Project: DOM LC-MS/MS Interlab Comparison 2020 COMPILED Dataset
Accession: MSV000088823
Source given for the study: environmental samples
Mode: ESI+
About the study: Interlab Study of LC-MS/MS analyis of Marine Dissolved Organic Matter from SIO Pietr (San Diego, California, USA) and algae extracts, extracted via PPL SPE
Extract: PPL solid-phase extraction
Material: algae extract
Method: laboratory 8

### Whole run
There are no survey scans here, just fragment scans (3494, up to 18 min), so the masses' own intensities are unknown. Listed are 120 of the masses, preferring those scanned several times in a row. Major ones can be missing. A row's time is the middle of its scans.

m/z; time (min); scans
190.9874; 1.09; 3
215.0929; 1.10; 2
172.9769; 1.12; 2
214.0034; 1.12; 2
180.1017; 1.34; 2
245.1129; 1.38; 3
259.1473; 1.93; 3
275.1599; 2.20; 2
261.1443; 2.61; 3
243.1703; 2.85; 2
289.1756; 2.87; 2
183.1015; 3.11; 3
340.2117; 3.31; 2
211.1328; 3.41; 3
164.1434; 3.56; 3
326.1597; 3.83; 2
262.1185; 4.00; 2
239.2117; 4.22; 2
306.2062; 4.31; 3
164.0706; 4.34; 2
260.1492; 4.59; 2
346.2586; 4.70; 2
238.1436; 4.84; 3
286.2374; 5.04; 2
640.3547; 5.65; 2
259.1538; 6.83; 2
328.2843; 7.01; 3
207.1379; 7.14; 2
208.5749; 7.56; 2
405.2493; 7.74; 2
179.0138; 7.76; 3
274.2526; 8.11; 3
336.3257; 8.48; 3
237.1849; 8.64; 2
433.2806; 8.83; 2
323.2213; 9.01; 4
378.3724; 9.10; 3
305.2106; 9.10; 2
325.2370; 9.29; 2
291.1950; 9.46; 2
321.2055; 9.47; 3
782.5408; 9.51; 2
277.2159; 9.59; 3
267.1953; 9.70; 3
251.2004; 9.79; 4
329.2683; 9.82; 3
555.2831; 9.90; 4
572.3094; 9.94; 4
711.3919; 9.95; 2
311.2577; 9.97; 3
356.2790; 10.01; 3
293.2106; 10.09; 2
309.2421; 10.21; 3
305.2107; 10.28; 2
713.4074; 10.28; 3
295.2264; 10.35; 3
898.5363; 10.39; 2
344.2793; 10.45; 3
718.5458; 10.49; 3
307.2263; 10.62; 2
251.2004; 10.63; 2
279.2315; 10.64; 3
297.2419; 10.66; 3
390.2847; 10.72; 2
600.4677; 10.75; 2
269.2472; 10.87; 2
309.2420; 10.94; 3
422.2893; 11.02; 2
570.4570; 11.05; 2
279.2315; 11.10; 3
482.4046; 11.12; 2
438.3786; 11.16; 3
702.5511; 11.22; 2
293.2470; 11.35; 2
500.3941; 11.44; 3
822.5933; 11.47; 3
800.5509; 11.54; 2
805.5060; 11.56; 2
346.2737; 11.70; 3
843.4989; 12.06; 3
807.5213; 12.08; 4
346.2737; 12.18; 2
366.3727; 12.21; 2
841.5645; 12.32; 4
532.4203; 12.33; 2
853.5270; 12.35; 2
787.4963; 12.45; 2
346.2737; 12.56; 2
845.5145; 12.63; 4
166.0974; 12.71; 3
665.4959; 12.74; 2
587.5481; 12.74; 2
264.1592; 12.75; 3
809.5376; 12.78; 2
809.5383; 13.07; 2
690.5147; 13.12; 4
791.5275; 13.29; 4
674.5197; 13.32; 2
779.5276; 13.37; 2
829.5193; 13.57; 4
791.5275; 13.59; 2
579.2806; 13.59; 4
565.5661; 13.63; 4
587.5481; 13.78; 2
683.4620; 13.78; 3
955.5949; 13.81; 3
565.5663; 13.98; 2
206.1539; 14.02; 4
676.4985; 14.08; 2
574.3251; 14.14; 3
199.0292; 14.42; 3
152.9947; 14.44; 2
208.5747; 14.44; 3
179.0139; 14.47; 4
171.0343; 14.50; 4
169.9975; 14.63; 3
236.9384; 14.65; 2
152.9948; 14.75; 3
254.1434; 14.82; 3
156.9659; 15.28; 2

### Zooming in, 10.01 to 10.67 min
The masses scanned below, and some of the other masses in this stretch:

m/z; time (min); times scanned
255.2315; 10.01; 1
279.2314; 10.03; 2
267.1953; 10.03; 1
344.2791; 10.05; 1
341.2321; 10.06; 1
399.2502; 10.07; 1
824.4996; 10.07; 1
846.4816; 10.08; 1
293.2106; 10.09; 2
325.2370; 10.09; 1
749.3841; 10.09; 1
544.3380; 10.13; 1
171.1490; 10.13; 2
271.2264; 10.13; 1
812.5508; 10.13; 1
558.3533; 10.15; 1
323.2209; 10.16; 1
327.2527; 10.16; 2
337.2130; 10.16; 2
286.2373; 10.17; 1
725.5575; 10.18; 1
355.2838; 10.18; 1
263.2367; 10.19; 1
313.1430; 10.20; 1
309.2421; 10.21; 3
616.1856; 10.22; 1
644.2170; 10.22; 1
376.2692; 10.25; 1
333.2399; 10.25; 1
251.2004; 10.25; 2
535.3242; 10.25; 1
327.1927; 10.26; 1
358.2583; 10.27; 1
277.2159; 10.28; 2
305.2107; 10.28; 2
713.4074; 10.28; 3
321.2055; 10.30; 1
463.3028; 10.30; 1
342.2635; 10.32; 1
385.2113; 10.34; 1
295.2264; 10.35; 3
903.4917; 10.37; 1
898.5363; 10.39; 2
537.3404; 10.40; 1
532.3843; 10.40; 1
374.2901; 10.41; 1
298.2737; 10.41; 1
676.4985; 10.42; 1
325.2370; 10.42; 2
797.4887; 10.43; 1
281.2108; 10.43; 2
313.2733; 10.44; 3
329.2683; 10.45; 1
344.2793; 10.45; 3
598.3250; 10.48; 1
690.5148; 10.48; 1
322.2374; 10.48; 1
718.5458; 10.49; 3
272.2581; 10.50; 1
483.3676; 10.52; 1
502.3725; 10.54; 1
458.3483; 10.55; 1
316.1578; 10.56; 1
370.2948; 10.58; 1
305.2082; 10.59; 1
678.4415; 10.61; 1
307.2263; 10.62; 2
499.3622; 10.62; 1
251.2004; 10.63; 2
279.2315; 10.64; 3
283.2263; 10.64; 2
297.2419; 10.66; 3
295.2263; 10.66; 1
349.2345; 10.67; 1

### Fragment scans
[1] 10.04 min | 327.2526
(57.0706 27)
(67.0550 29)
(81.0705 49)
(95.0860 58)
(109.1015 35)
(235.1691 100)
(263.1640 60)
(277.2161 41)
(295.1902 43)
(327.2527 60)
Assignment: Ion C19H35O4+, likely [M+H]+ of C19H34O4; structure open. Confidence 0.79.
Assigned peaks:
- m/z 57.0706 C4H9+
- m/z 67.0550 C5H7+
- m/z 81.0705 C6H9+
- m/z 95.0860 C7H11+
- m/z 109.1015 C8H13+
- m/z 277.2161 C18H29O2+
- m/z 327.2527 C19H35O4+ (precursor)

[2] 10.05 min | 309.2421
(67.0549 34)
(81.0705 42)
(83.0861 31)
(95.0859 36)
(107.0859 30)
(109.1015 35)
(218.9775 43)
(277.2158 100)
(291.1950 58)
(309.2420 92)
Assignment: Ion formula C19H33O3+; adduct and structure open. Confidence 1.00.
Assigned peaks:
- m/z 67.0549 C5H7+
- m/z 81.0705 C6H9+
- m/z 83.0861 C6H11+
- m/z 95.0859 C7H11+
- m/z 107.0859 C8H11+
- m/z 109.1015 C8H13+
- m/z 277.2158 C18H29O2+ (loss of CH4O)
- m/z 309.2420 C19H33O3+ (precursor)

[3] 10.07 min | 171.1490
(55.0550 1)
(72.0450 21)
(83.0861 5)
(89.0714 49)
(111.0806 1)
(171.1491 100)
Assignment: Ion C9H19N2O+, likely [M+H]+ of C9H18N2O; structure open. Confidence 0.89.
Chance of each structure for C9H18N2O [M+H]+:
- 0.28 3-Cyclohexyl-1,1-dimethylurea, CN(C)C(=O)NC1CCCCC1
- 0.72 not listed
Assigned peaks:
- m/z 72.0450 C3H6NO+ (loss of C6H13N)
- m/z 83.0861 C6H11+ (loss of C3H8N2O)
- m/z 89.0714 C3H9N2O+ (loss of C6H10)
- m/z 171.1491 C9H19N2O+ (precursor)

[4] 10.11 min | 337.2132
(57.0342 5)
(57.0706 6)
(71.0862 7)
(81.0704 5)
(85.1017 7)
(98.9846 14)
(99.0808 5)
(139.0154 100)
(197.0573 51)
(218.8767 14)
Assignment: Tentative composition C16H34O5P+. This ion alone may not settle the call. Confidence 0.65.
Assigned peaks:
- m/z 57.0342 C3H5O+
- m/z 57.0706 C4H9+
- m/z 71.0862 C5H11+
- m/z 81.0704 C6H9+
- m/z 85.1017 C6H13+
- m/z 98.9846 H4O4P+
- m/z 99.0808 C6H11O+
- m/z 139.0154 C3H8O4P+ (loss of C13H26O)
- m/z 197.0573 C6H14O5P+ (loss of C10H20)

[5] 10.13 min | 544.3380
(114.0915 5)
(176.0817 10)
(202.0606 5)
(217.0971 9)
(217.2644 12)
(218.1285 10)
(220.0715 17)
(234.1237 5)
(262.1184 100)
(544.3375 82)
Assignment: Ranked ion formulas (unconfirmed): C26H52NNaO7P+, score 0.33.

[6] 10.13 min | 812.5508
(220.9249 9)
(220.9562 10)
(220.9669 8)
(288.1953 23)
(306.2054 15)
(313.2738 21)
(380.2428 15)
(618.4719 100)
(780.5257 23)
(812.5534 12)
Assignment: Mass differences fit CH4O to 780.5257.

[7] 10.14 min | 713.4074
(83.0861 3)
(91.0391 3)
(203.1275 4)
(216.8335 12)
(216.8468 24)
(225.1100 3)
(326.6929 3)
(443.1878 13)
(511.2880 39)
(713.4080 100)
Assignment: Tentative composition C35H62NaO13+. A better scan would help confirm this.

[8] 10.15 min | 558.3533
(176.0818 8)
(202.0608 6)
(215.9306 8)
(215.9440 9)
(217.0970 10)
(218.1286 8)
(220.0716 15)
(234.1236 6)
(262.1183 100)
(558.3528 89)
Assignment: Ranked ion formulas (unconfirmed): C27H54NNaO7P+, score 0.46.

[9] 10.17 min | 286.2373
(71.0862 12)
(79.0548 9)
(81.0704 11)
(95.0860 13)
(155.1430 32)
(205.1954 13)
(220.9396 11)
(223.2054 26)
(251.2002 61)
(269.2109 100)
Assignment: Ion C16H32NO3+, likely [M+NH4]+ of C16H28O3; structure open. Confidence 0.93.
Assigned peaks:
- m/z 71.0862 C5H11+
- m/z 79.0548 C6H7+
- m/z 81.0704 C6H9+
- m/z 95.0860 C7H11+ (loss of C9H21NO3)
- m/z 155.1430 C10H19O+ (loss of C6H13NO2)
- m/z 205.1954 C15H25+
- m/z 223.2054 C15H27O+ (loss of CH5NO2)
- m/z 251.2002 C16H27O2+ (loss of H2O + NH3)
- m/z 269.2109 C16H29O3+ (loss of NH3)

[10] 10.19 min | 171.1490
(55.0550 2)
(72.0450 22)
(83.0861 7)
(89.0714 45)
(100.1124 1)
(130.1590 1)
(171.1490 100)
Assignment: Ion C9H19N2O+, likely [M+H]+ of C9H18N2O; structure open. Confidence 0.90.
Chance of each structure for C9H18N2O [M+H]+:
- 0.28 3-Cyclohexyl-1,1-dimethylurea, CN(C)C(=O)NC1CCCCC1
- 0.72 not listed
Assigned peaks:
- m/z 55.0550 C4H7+ (loss of C5H12N2O)
- m/z 72.0450 C3H6NO+ (loss of C6H13N)
- m/z 83.0861 C6H11+ (loss of C3H8N2O)
- m/z 89.0714 C3H9N2O+ (loss of C6H10)
- m/z 171.1490 C9H19N2O+ (precursor)

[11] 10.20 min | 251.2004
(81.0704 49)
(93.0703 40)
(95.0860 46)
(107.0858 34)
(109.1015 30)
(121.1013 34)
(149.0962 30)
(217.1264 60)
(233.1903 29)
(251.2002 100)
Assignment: Ion formula C16H27O2+; adduct and structure open. Confidence 1.00.
Assigned peaks:
- m/z 81.0704 C6H9+ (loss of C10H18O2)
- m/z 93.0703 C7H9+ (loss of C9H18O2)
- m/z 95.0860 C7H11+ (loss of C9H16O2)
- m/z 107.0858 C8H11+ (loss of C8H16O2)
- m/z 109.1015 C8H13+ (loss of C8H14O2)
- m/z 121.1013 C9H13+ (loss of C7H14O2)
- m/z 149.0962 C10H13O+ (loss of C6H14O)
- m/z 233.1903 C16H25O+ (loss of H2O)
- m/z 251.2002 C16H27O2+ (precursor)

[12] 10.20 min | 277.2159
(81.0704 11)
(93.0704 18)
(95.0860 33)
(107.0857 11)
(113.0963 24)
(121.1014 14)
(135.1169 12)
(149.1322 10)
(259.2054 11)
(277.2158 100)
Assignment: Ion formula C18H29O2+; adduct and structure open. Confidence 1.00.
Assigned peaks:
- m/z 81.0704 C6H9+ (loss of C12H20O2)
- m/z 93.0704 C7H9+ (loss of C11H20O2)
- m/z 95.0860 C7H11+ (loss of C11H18O2)
- m/z 107.0857 C8H11+ (loss of C10H18O2)
- m/z 113.0963 C7H13O+ (loss of C11H16O)
- m/z 121.1014 C9H13+ (loss of C9H16O2)
- m/z 135.1169 C10H15+ (loss of C8H14O2)
- m/z 149.1322 C11H17+ (loss of C7H12O2)
- m/z 259.2054 C18H27O+ (loss of H2O)
- m/z 277.2158 C18H29O2+ (precursor)

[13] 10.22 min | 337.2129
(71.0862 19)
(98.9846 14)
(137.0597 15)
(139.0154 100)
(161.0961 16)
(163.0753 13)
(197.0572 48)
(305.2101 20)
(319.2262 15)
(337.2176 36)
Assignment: Fragments with one fitting formula: 161.0961 C11H13O+.

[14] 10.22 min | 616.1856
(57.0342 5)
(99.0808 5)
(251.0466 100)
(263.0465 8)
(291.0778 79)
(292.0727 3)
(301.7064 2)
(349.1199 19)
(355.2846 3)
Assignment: Tentatively CC(COP(=O)(Oc1ccccc1)Oc1ccccc1)OC(C)COP(=O)(Oc1ccccc1)Oc1ccccc1 or a related isomer (C30H32O9P2, [M+NH4]+). Confidence 0.51. Class: Organic phosphoric acids and derivatives.
Chance of each structure for C30H32O9P2 [M+NH4]+:
- 0.11 CC(COP(=O)(Oc1ccccc1)Oc1ccccc1)OC(C)COP(=O)(Oc1ccccc1)Oc1ccccc1
- 0.08 O=P(OCCCOCCCOP(=O)(Oc1ccccc1)Oc1ccccc1)(Oc1ccccc1)Oc1ccccc1 (in silico)
- 0.07 CC(COCC(C)OP(=O)(Oc1ccccc1)Oc1ccccc1)OP(=O)(Oc1ccccc1)Oc1ccccc1 (in silico)
- 0.74 not listed
Assigned peaks:
- m/z 57.0342 C3H5O+
- m/z 99.0808 C6H11O+
- m/z 251.0466 C12H12O4P+
- m/z 263.0465 C13H12O4P+
- m/z 291.0778 C15H16O4P+
- m/z 349.1199 C18H22O5P+

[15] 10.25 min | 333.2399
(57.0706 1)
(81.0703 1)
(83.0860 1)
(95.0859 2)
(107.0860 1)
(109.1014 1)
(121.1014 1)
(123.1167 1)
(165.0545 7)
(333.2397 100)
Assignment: Ion C19H34NaO3+, likely [M+Na]+ of C19H34O3; structure open. This ion alone may not settle the call. Confidence 0.79.
Assigned peaks:
- m/z 57.0706 C4H9+
- m/z 81.0703 C6H9+
- m/z 83.0860 C6H11+
- m/z 95.0859 C7H11+
- m/z 107.0860 C8H11+
- m/z 109.1014 C8H13+
- m/z 121.1014 C9H13+
- m/z 123.1167 C9H15+
- m/z 333.2397 C19H34NaO3+ (precursor)

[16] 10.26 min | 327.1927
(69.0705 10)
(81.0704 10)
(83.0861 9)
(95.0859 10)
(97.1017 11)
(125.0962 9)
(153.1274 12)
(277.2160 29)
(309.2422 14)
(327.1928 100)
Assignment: Ion formula C19H28NaO3+; adduct and structure open. This ion alone may not settle the call. Confidence 0.98.
Assigned peaks:
- m/z 69.0705 C5H9+
- m/z 81.0704 C6H9+
- m/z 83.0861 C6H11+
- m/z 95.0859 C7H11+
- m/z 97.1017 C7H13+
- m/z 125.0962 C8H13O+
- m/z 153.1274 C10H17O+ (loss of C9H11NaO2)
- m/z 327.1928 C19H28NaO3+ (precursor)

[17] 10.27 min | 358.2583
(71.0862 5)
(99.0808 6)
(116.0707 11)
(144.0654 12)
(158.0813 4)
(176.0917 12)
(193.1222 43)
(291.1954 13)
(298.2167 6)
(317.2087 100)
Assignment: Tentative composition C19H36NO5+. A better scan would help confirm this.

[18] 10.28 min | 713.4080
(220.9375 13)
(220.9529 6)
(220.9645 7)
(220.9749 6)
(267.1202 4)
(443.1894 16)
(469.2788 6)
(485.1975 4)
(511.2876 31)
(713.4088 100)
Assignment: Ion C35H62NaO13+, likely [M+Na]+ of C35H62O13; structure open. A better scan would help confirm this. Confidence 0.77.
Assigned peaks:
- m/z 267.1202 C12H20NaO5+
- m/z 443.1894 C19H32NaO10+
- m/z 469.2788 C23H42NaO8+
- m/z 511.2876 C25H44NaO9+
- m/z 713.4088 C35H62NaO13+ (precursor)

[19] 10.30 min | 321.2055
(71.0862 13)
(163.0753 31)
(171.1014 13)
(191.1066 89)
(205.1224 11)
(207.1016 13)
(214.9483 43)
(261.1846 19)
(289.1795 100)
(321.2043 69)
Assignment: Mass differences fit CH4O to 289.1795, C2H4O2 to 261.1846. Fragments with one fitting formula: 171.1014 C9H15O3+.

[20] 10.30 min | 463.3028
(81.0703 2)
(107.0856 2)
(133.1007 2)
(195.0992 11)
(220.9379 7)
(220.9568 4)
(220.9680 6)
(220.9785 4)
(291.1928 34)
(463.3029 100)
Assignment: Tentative composition C25H44NaO6+. This ion alone may not settle the call. Confidence 0.71.
Assigned peaks:
- m/z 81.0703 C6H9+
- m/z 107.0856 C8H11+
- m/z 133.1007 C10H13+
- m/z 195.0992 C9H16NaO3+
- m/z 291.1928 C16H28NaO3+ (loss of C9H16O3)
- m/z 463.3029 C25H44NaO6+ (precursor)

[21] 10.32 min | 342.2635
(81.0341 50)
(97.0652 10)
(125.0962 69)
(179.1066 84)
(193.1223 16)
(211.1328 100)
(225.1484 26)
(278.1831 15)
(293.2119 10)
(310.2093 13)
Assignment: Tentatively the lipid FA 18:3;O2 methyl ester (C19H32O4, [M+NH4]+). Confidence 0.67.
Assigned peaks:
- m/z 81.0341 C5H5O+
- m/z 97.0652 C6H9O+
- m/z 125.0962 C8H13O+
- m/z 179.1066 C11H15O2+
- m/z 211.1328 C12H19O3+ (loss of C7H17NO)
- m/z 225.1484 C13H21O3+ (loss of C6H15NO)
- m/z 293.2119 C18H29O3+

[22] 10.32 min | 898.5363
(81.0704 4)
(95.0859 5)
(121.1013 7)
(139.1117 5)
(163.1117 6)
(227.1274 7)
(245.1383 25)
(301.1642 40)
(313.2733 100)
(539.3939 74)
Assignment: Ion C43H80NO18+, likely [M+NH4]+ of C43H76O18; structure open. Confidence 0.79.
Assigned peaks:
- m/z 95.0859 C7H11+
- m/z 121.1013 C9H13+
- m/z 139.1117 C9H15O+
- m/z 163.1117 C11H15O+
- m/z 227.1274 C12H19O4+
- m/z 245.1383 C12H21O5+
- m/z 301.1642 C15H25O6+
- m/z 313.2733 C19H37O3+
- m/z 539.3939 C31H55O7+

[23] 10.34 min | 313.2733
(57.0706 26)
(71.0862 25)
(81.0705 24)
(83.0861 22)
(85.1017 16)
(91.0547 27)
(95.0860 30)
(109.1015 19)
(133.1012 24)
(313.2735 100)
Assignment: Probably MG 16:0, C19H38O4, as [M+H-H2O]+. Confidence 0.76.
Assigned peaks:
- m/z 57.0706 C4H9+
- m/z 71.0862 C5H11+
- m/z 81.0705 C6H9+
- m/z 83.0861 C6H11+
- m/z 85.1017 C6H13+
- m/z 91.0547 C7H7+
- m/z 95.0860 C7H11+
- m/z 109.1015 C8H13+
- m/z 133.1012 C10H13+
- m/z 313.2735 C19H37O3+ (precursor)

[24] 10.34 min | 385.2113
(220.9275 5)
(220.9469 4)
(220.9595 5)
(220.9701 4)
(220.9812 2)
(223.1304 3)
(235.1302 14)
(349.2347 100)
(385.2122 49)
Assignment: Ion C19H35ClNaO4+, likely [M+Na]+ of C19H35ClO4; structure open. Confidence 0.83. Class: Fatty Acyls.
Assigned peaks:
- m/z 235.1302 C12H20NaO3+ (loss of C7H15ClO)
- m/z 349.2347 C19H34NaO4+ (loss of HCl)
- m/z 385.2122 C19H35ClNaO4+ (precursor)

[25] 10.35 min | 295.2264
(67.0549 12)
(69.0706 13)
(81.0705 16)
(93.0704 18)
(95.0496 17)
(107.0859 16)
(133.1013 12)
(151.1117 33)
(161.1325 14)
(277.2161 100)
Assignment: Tentatively the lipid FA 18:3;O (C18H30O3, [M+H]+). Confidence 0.56.
Assigned peaks:
- m/z 67.0549 C5H7+
- m/z 69.0706 C5H9+
- m/z 81.0705 C6H9+
- m/z 93.0704 C7H9+
- m/z 95.0496 C6H7O+
- m/z 107.0859 C8H11+ (loss of C10H20O3)
- m/z 133.1013 C10H13+ (loss of C8H18O3)
- m/z 151.1117 C10H15O+ (loss of C8H16O2)
- m/z 161.1325 C12H17+ (loss of C6H14O3)
- m/z 277.2161 C18H29O2+ (loss of H2O)

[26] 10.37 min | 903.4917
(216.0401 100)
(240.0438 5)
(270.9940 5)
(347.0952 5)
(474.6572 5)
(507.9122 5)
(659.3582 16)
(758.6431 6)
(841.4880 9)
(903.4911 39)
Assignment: Elutes with scan 22, and the two masses fit one molecule, C43H76O18, as [M+NH4]+ there and [M+Na]+ here. So this ion is probably C43H76NaO18+.
Assigned peaks:
- m/z 216.0401 C10H9NaO4+•
- m/z 347.0952 C12H20NaO10+
- m/z 903.4911 C43H76NaO18+ (precursor)

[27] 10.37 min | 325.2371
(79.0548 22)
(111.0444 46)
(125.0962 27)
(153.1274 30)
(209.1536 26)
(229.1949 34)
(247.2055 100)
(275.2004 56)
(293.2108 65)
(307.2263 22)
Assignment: Tentatively the lipid FA 18:3;O2 methyl ester (C19H32O4, [M+H]+). Confidence 0.56.
Assigned peaks:
- m/z 79.0548 C6H7+
- m/z 111.0444 C6H7O2+
- m/z 125.0962 C8H13O+
- m/z 153.1274 C10H17O+ (loss of C9H16O3)
- m/z 209.1536 C13H21O2+ (loss of C6H12O2)
- m/z 229.1949 C17H25+
- m/z 247.2055 C17H27O+ (loss of C2H6O3)
- m/z 275.2004 C18H27O2+
- m/z 293.2108 C18H29O3+ (loss of CH4O)
- m/z 307.2263 C19H31O3+ (loss of H2O)

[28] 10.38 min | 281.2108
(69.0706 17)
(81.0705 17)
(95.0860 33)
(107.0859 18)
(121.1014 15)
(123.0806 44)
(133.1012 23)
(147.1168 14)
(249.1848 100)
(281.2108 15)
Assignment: Tentatively the lipid FA 16:3;O methyl ester (C17H28O3, [M+H]+). Confidence 0.68.
Assigned peaks:
- m/z 69.0706 C5H9+
- m/z 81.0705 C6H9+
- m/z 95.0860 C7H11+ (loss of C10H18O3)
- m/z 107.0859 C8H11+ (loss of C9H18O3)
- m/z 121.1014 C9H13+ (loss of C8H16O3)
- m/z 123.0806 C8H11O+ (loss of C9H18O2)
- m/z 133.1012 C10H13+ (loss of C7H16O3)
- m/z 147.1168 C11H15+ (loss of C6H14O3)
- m/z 249.1848 C16H25O2+ (loss of CH4O)
- m/z 281.2108 C17H29O3+ (precursor)

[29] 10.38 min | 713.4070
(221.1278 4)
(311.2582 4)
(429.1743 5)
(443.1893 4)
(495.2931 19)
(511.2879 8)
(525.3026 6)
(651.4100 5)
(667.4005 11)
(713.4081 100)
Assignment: Ion C35H62NaO13+, likely [M+Na]+ of C35H62O13; structure open. A better scan would help confirm this. Confidence 0.77.
Assigned peaks:
- m/z 311.2582 C19H35O3+
- m/z 429.1743 C18H30NaO10+
- m/z 443.1893 C19H32NaO10+
- m/z 495.2931 C25H44NaO8+
- m/z 511.2879 C25H44NaO9+
- m/z 651.4100 C34H60NaO10+ (loss of CH2O3)
- m/z 713.4081 C35H62NaO13+ (precursor)

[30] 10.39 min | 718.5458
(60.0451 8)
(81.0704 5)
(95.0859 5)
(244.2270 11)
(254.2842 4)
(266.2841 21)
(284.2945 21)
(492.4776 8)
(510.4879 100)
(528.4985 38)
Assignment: Ion C39H76NO10+, likely [M+H]+ of C39H75NO10; structure open. Confidence 0.93.
Chance of each structure for C39H75NO10 [M+H]+:
- 0.16 CCCCCCCCCCCCCCCC(O)C(COC1OC(C(=O)OC)C(O)C(O)C1O)NC(=O)C(O)CCCCCCCCCCCC
- 0.84 not listed
Assigned peaks:
- m/z 60.0451 C2H6NO+
- m/z 81.0704 C6H9+
- m/z 95.0859 C7H11+
- m/z 244.2270 C14H30NO2+
- m/z 266.2841 C18H36N+
- m/z 284.2945 C18H38NO+
- m/z 492.4776 C32H62NO2+
- m/z 510.4879 C32H64NO3+
- m/z 528.4985 C32H66NO4+ (loss of C7H10O6)

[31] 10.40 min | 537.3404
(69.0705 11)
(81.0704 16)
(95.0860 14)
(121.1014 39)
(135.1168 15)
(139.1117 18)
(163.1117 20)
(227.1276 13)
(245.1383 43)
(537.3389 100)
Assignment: Ion C28H50NaO8+, likely [M+Na]+ of C28H50O8; structure open. This ion alone may not settle the call. Confidence 0.87.
Assigned peaks:
- m/z 69.0705 C5H9+
- m/z 81.0704 C6H9+
- m/z 95.0860 C7H11+
- m/z 121.1014 C9H13+
- m/z 135.1168 C10H15+
- m/z 139.1117 C9H15O+
- m/z 163.1117 C11H15O+
- m/z 227.1276 C12H19O4+
- m/z 245.1383 C12H21O5+
- m/z 537.3389 C28H50NaO8+ (precursor)

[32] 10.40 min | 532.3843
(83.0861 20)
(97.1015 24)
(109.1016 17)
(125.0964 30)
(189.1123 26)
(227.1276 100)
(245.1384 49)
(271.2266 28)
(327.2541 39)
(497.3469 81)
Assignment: Elutes with scan 31, and together they fit one molecule, C28H50O8, as [M+Na]+ there and [M+NH4]+ here. That would make the ion C28H54NO8+.
Assigned peaks:
- m/z 83.0861 C6H11+
- m/z 97.1015 C7H13+
- m/z 109.1016 C8H13+
- m/z 125.0964 C8H13O+
- m/z 189.1123 C9H17O4+
- m/z 227.1276 C12H19O4+
- m/z 245.1384 C12H21O5+
- m/z 271.2266 C16H31O3+
- m/z 327.2541 C19H35O4+
- m/z 497.3469 C28H49O7+ (loss of H2O + NH3)

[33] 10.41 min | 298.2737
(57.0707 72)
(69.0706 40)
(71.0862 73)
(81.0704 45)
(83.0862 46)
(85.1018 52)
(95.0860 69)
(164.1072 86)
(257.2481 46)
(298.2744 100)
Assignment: Ion formula C18H36NO2+; adduct and structure open. Confidence 0.99.
Assigned peaks:
- m/z 57.0707 C4H9+
- m/z 69.0706 C5H9+
- m/z 71.0862 C5H11+
- m/z 81.0704 C6H9+
- m/z 83.0862 C6H11+
- m/z 85.1018 C6H13+
- m/z 95.0860 C7H11+
- m/z 257.2481 C16H33O2+ (loss of C2H3N)
- m/z 298.2744 C18H36NO2+ (precursor)

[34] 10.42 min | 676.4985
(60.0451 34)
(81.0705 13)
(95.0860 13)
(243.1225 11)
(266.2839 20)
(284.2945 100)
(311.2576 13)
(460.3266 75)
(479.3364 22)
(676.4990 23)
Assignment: Ion C36H70NO10+, likely [M+H]+ of C36H69NO10; structure open. Confidence 0.74.
Assigned peaks:
- m/z 60.0451 C2H6NO+
- m/z 81.0705 C6H9+
- m/z 95.0860 C7H11+
- m/z 243.1225 C12H19O5+
- m/z 266.2839 C18H36N+
- m/z 284.2945 C18H38NO+
- m/z 311.2576 C19H35O3+
- m/z 460.3266 C24H46NO7+
- m/z 676.4990 C36H70NO10+ (precursor)

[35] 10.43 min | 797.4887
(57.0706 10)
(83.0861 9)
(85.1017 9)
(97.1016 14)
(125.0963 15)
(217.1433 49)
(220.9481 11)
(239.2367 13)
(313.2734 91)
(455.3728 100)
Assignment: Fragments with one fitting formula: 125.0963 C8H13O+, 97.1016 C7H13+, 85.1017 C6H13+, 83.0861 C6H11+.

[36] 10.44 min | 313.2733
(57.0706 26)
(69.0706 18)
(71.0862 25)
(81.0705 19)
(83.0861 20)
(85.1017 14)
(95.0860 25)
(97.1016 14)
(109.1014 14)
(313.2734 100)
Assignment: Probably MG 16:0, C19H38O4, as [M+H-H2O]+. Confidence 0.80.
Assigned peaks:
- m/z 57.0706 C4H9+
- m/z 69.0706 C5H9+
- m/z 71.0862 C5H11+
- m/z 81.0705 C6H9+
- m/z 83.0861 C6H11+
- m/z 85.1017 C6H13+
- m/z 95.0860 C7H11+
- m/z 97.1016 C7H13+
- m/z 109.1014 C8H13+
- m/z 313.2734 C19H37O3+ (precursor)

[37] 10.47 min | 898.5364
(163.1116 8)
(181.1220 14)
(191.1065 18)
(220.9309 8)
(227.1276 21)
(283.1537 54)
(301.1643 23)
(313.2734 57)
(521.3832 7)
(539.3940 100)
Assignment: Ion C43H80NO18+, likely [M+NH4]+ of C43H76O18; structure open. Confidence 0.75.
Assigned peaks:
- m/z 163.1116 C11H15O+
- m/z 181.1220 C11H17O2+
- m/z 191.1065 C12H15O2+
- m/z 227.1276 C12H19O4+
- m/z 283.1537 C15H23O5+
- m/z 301.1643 C15H25O6+
- m/z 313.2734 C19H37O3+
- m/z 521.3832 C31H53O6+
- m/z 539.3940 C31H55O7+

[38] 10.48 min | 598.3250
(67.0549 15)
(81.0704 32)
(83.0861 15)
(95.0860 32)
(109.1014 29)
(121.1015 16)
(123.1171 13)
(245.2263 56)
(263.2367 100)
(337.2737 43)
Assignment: Tentatively the lipid SQMG 18:2 (C27H48O11S, [M+NH4]+). Confidence 0.57.
Assigned peaks:
- m/z 67.0549 C5H7+
- m/z 81.0704 C6H9+
- m/z 83.0861 C6H11+
- m/z 95.0860 C7H11+
- m/z 109.1014 C8H13+
- m/z 121.1015 C9H13+
- m/z 123.1171 C9H15+
- m/z 245.2263 C18H29+
- m/z 263.2367 C18H31O+
- m/z 337.2737 C21H37O3+

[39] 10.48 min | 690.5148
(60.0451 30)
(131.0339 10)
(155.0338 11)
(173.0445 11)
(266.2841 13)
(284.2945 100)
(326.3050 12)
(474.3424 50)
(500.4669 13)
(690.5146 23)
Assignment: Ranked ion formulas (unconfirmed): C37H72NO10+, score 0.90. The first would be C37H71NO10 as [M+H]+. Under C37H72NO10+: assigned ions: 500.4669 C30H62NO4+, 474.3424 C25H48NO7+, 326.3050 C20H40NO2+, 284.2945 C18H38NO+, 266.2841 C18H36N+, 173.0445 C7H9O5+, 155.0338 C7H7O4+, 131.0339 C5H7O4+, 60.0451 C2H6NO+.

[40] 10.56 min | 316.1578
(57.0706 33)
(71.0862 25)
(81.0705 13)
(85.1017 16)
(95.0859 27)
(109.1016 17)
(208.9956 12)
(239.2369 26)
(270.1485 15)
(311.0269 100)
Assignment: Fragments with one fitting formula: 109.1016 C8H13+, 95.0859 C7H11+, 85.1017 C6H13+.

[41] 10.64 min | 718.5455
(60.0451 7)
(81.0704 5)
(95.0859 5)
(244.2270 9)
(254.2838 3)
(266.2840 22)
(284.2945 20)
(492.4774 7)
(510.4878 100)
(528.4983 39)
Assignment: Ion C39H76NO10+, likely [M+H]+ of C39H75NO10; structure open. Confidence 0.93.
Chance of each structure for C39H75NO10 [M+H]+:
- 0.16 CCCCCCCCCCCCCCCC(O)C(COC1OC(C(=O)OC)C(O)C(O)C1O)NC(=O)C(O)CCCCCCCCCCCC
- 0.84 not listed
Assigned peaks:
- m/z 60.0451 C2H6NO+
- m/z 81.0704 C6H9+
- m/z 95.0859 C7H11+
- m/z 244.2270 C14H30NO2+
- m/z 266.2840 C18H36N+
- m/z 284.2945 C18H38NO+
- m/z 492.4774 C32H62NO2+
- m/z 510.4878 C32H64NO3+
- m/z 528.4983 C32H66NO4+ (loss of C7H10O6)

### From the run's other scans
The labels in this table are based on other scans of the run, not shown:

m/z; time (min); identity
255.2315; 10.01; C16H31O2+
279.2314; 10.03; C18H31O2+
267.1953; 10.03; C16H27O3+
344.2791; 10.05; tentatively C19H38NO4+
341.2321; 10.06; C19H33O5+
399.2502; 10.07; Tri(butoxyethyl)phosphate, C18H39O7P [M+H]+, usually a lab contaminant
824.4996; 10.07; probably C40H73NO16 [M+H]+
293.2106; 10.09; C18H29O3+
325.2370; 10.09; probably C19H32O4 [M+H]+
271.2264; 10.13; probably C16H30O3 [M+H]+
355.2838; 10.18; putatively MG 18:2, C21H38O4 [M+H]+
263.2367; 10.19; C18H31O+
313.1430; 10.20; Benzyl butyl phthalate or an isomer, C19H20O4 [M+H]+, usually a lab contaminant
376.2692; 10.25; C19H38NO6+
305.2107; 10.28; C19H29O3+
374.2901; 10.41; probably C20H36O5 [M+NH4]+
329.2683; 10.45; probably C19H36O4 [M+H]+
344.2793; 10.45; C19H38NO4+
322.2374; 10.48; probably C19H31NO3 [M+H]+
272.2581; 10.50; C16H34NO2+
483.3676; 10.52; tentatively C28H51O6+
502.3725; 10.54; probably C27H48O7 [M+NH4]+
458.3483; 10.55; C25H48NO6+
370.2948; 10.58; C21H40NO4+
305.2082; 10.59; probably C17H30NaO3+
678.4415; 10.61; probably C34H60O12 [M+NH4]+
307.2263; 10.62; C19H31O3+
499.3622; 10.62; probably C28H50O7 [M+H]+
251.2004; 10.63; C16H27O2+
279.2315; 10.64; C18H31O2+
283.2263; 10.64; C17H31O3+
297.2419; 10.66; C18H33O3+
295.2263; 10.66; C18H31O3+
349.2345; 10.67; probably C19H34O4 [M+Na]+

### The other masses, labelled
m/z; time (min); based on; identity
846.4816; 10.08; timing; probably [M+Na]+ of the molecule that gives 824.4996 (C40H73NO16)
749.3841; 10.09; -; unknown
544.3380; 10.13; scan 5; unknown
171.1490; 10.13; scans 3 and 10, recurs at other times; probably C9H18N2O [M+H]+ (perhaps background, or a peak's tail)
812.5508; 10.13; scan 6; unknown
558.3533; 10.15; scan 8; unknown
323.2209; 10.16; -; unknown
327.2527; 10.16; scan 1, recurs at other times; probably C19H34O4 [M+H]+ (perhaps background, or a peak's tail)
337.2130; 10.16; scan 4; tentatively C16H34O5P+
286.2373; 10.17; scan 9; probably C16H28O3 [M+NH4]+
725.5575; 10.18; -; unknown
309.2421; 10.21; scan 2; C19H33O3+
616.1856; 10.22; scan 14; tentatively CC(COP(=O)(Oc1ccccc1)Oc1ccccc1)OC(C)COP(=O)(Oc1ccccc1)Oc1ccccc1 or an isomer, C30H32O9P2 [M+NH4]+, usually a lab contaminant
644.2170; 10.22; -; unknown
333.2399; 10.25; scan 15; probably C19H34O3 [M+Na]+
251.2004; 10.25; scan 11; C16H27O2+
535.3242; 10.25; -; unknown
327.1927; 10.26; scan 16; probably C19H28NaO3+
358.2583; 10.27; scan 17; tentatively C19H36NO5+
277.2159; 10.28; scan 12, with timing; probably [M+H-H2O]+ of the molecule that gives 295.2264 (tentatively FA 18:3;O)
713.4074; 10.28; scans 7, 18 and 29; probably C35H62O13 [M+Na]+
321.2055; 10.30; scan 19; unknown
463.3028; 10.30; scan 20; tentatively C25H44NaO6+
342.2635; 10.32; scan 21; tentatively FA 18:3;O2 methyl ester, C19H32O4 [M+NH4]+
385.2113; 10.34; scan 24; probably C19H35ClO4 [M+Na]+
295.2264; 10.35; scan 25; tentatively FA 18:3;O, C18H30O3 [M+H]+
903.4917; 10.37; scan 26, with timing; probably [M+Na]+ of the molecule that gives 898.5363 (C43H76O18)
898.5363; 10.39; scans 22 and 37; probably C43H76O18 [M+NH4]+
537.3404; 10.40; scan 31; probably C28H50O8 [M+Na]+
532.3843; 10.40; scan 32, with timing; probably [M+NH4]+ of the molecule that gives 537.3404 (C28H50O8)
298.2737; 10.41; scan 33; C18H36NO2+
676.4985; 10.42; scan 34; probably C36H69NO10 [M+H]+
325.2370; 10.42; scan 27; tentatively FA 18:3;O2 methyl ester, C19H32O4 [M+H]+
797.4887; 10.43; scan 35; unknown
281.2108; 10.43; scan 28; tentatively FA 16:3;O methyl ester, C17H28O3 [M+H]+
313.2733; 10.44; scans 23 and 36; likely MG 16:0, C19H38O4 [M+H-H2O]+
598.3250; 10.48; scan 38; tentatively SQMG 18:2, C27H48O11S [M+NH4]+
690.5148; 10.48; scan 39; unknown
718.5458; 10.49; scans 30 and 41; probably C39H75NO10 [M+H]+
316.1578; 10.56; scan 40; unknown

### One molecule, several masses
- At 10.07 min, 2 masses probably come from one molecule, C40H73NO16: 824.4996 [M+H]+ and 846.4816 [M+Na]+.
- At 10.35 min, 2 masses probably come from one molecule, tentatively FA 18:3;O (C18H30O3): 295.2264 [M+H]+ and 277.2159 [M+H-H2O]+.
- At 10.39 min, 2 masses probably come from one molecule, C43H76O18: 898.5363 [M+NH4]+ and 903.4917 [M+Na]+.
- At 10.40 min, 2 masses probably come from one molecule, C28H50O8: 537.3404 [M+Na]+ and 532.3843 [M+NH4]+.